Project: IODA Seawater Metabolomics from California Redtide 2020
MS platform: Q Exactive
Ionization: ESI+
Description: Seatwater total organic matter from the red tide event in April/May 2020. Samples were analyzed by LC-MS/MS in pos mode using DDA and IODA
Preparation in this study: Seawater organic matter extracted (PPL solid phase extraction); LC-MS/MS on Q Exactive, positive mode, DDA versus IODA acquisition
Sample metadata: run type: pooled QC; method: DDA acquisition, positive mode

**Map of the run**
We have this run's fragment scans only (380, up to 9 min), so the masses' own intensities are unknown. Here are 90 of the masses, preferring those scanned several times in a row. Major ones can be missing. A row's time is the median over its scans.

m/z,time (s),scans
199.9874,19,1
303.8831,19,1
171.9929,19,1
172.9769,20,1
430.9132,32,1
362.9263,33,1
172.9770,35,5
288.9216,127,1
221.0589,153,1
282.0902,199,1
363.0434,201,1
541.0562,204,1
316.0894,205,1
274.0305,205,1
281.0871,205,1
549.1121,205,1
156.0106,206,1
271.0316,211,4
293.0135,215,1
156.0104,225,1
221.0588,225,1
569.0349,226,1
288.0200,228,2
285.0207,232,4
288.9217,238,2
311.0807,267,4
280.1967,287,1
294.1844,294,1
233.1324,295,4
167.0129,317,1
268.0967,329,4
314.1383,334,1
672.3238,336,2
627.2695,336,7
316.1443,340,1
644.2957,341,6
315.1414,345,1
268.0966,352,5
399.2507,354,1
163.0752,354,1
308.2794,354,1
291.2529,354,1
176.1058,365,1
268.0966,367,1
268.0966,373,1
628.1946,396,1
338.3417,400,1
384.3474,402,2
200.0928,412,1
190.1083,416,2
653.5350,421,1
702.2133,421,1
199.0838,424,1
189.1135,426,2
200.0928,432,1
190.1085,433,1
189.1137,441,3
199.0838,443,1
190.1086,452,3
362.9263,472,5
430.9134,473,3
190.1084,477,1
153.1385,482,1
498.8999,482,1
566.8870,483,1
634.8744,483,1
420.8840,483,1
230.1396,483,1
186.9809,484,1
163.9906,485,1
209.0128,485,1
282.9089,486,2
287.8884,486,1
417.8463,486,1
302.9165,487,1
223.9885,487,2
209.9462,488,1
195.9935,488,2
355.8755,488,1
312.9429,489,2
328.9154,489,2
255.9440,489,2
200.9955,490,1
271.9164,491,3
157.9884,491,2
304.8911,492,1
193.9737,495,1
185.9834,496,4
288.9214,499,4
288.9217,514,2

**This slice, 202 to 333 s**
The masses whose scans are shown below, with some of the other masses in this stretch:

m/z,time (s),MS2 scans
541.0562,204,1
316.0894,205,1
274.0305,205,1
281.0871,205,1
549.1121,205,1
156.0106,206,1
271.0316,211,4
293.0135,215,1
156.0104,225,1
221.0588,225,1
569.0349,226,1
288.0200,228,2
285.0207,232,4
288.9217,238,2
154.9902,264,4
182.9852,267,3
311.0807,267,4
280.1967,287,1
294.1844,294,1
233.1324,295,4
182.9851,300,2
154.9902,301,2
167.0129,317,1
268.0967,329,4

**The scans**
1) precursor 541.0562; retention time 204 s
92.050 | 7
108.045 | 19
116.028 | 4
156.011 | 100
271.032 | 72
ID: The ion at 271.032 would be the monomer if this is a proton-bound dimer.

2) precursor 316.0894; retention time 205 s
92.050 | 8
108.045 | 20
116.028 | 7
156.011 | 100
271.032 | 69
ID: Precursor loses C2H7N to 271.032.

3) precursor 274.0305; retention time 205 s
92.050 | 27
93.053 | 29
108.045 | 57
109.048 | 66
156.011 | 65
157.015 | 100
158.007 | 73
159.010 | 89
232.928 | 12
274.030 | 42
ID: No annotation.

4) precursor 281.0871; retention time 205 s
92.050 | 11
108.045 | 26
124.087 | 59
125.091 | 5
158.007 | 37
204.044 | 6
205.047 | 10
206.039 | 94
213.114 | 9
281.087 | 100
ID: No annotation.

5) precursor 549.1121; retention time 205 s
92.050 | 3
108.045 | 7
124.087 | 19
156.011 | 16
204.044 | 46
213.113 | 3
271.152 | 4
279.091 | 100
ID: No confident match or formula.

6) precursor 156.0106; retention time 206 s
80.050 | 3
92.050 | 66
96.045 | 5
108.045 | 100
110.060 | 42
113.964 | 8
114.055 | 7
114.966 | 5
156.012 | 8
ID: Ion C6H6NO2S+, likely [M+H]+ of C6H5NO2S; structure open.

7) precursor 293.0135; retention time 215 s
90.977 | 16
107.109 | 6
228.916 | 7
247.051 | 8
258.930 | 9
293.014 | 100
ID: Ion formula C9H10N4NaO2S2+; adduct and structure open. This ion alone may not settle the call.

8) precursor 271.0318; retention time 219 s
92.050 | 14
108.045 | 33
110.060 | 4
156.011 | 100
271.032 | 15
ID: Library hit: sulfamethizole; C9H10N4O2S2; [M+H]+; c1(N)ccc(S(=O)(=O)Nc2nnc(C)s2)cc1.

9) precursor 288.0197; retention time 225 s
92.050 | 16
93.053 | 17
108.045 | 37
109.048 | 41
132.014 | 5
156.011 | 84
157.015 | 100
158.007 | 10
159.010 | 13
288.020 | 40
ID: Ion formula C10H11ClN3O3S+; adduct and structure open.

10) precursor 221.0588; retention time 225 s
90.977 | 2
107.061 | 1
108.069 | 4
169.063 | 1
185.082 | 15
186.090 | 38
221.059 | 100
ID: Ion C10H10ClN4+, likely [M+H]+ of C10H9ClN4; structure open.
Possible structures for C10H9ClN4 [M+H]+ (probability):
- 4-N-(6-chloropyridazin-3-yl)benzene-1,4-diamine, Nc1ccc(Nc2ccc(Cl)nn2)cc1 (0.22)
- Nc1ccc(Nc2nccc(Cl)n2)cc1 (in silico) (0.03)
- not listed (0.75)

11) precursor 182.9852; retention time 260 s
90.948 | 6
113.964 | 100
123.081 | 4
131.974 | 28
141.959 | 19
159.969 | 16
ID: Reads as inorganic or metal-containing ion.

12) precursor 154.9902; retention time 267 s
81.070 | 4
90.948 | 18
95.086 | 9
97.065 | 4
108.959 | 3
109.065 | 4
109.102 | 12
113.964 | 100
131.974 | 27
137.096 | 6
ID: Probably not a sample metabolite as such: iron adduct ion, FeC4H7N2O+.

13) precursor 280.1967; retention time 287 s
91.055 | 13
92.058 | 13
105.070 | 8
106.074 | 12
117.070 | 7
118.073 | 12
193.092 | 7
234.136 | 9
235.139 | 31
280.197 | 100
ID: Precursor loses C2H7N to 235.139.

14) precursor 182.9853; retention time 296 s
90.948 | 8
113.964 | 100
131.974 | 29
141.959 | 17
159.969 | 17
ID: Reads as inorganic or metal-containing ion.

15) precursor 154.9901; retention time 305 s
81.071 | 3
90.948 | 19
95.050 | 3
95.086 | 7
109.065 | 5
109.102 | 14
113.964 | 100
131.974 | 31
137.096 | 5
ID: Probably not a sample metabolite as such: iron adduct ion, FeC4H7N2O+.

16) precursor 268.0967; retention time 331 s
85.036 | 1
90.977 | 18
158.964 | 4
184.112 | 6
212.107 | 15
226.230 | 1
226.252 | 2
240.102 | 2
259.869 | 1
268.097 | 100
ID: Best ion formula, uncertain: C16H14NO3+.

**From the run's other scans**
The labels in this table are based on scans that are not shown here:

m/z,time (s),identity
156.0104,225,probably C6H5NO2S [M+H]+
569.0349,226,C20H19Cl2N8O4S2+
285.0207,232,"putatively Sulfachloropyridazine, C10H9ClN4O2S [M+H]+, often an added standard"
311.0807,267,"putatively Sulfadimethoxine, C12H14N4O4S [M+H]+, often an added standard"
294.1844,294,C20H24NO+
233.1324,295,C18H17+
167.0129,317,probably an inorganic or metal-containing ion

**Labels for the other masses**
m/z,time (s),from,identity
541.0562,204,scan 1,unknown
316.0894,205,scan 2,unknown
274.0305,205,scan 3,unknown
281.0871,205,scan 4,unknown
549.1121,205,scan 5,unknown
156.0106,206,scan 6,probably C6H5NO2S [M+H]+
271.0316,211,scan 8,"putatively sulfamethizole, C9H10N4O2S2 [M+H]+, often an added standard"
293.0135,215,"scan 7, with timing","probably [M+Na]+ of the molecule that gives 271.0316 (putatively sulfamethizole), often an added standard"
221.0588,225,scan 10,probably C10H9ClN4 [M+H]+
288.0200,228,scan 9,C10H11ClN3O3S+
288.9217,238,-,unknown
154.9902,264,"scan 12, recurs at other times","probably an iron adduct ion (perhaps background, or a peak's tail)"
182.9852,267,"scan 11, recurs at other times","probably an inorganic or metal-containing ion (perhaps background, or a peak's tail)"
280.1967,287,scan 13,unknown
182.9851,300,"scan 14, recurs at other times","probably an inorganic or metal-containing ion (perhaps background, or a peak's tail)"
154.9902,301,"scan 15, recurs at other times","probably an iron adduct ion (perhaps background, or a peak's tail)"
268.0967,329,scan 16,tentatively C16H14NO3+

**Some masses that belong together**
- At 211 s, 2 masses probably come from one molecule, putatively sulfamethizole (C9H10N4O2S2), often an added standard: 271.0316 [M+H]+ and 293.0135 [M+Na]+.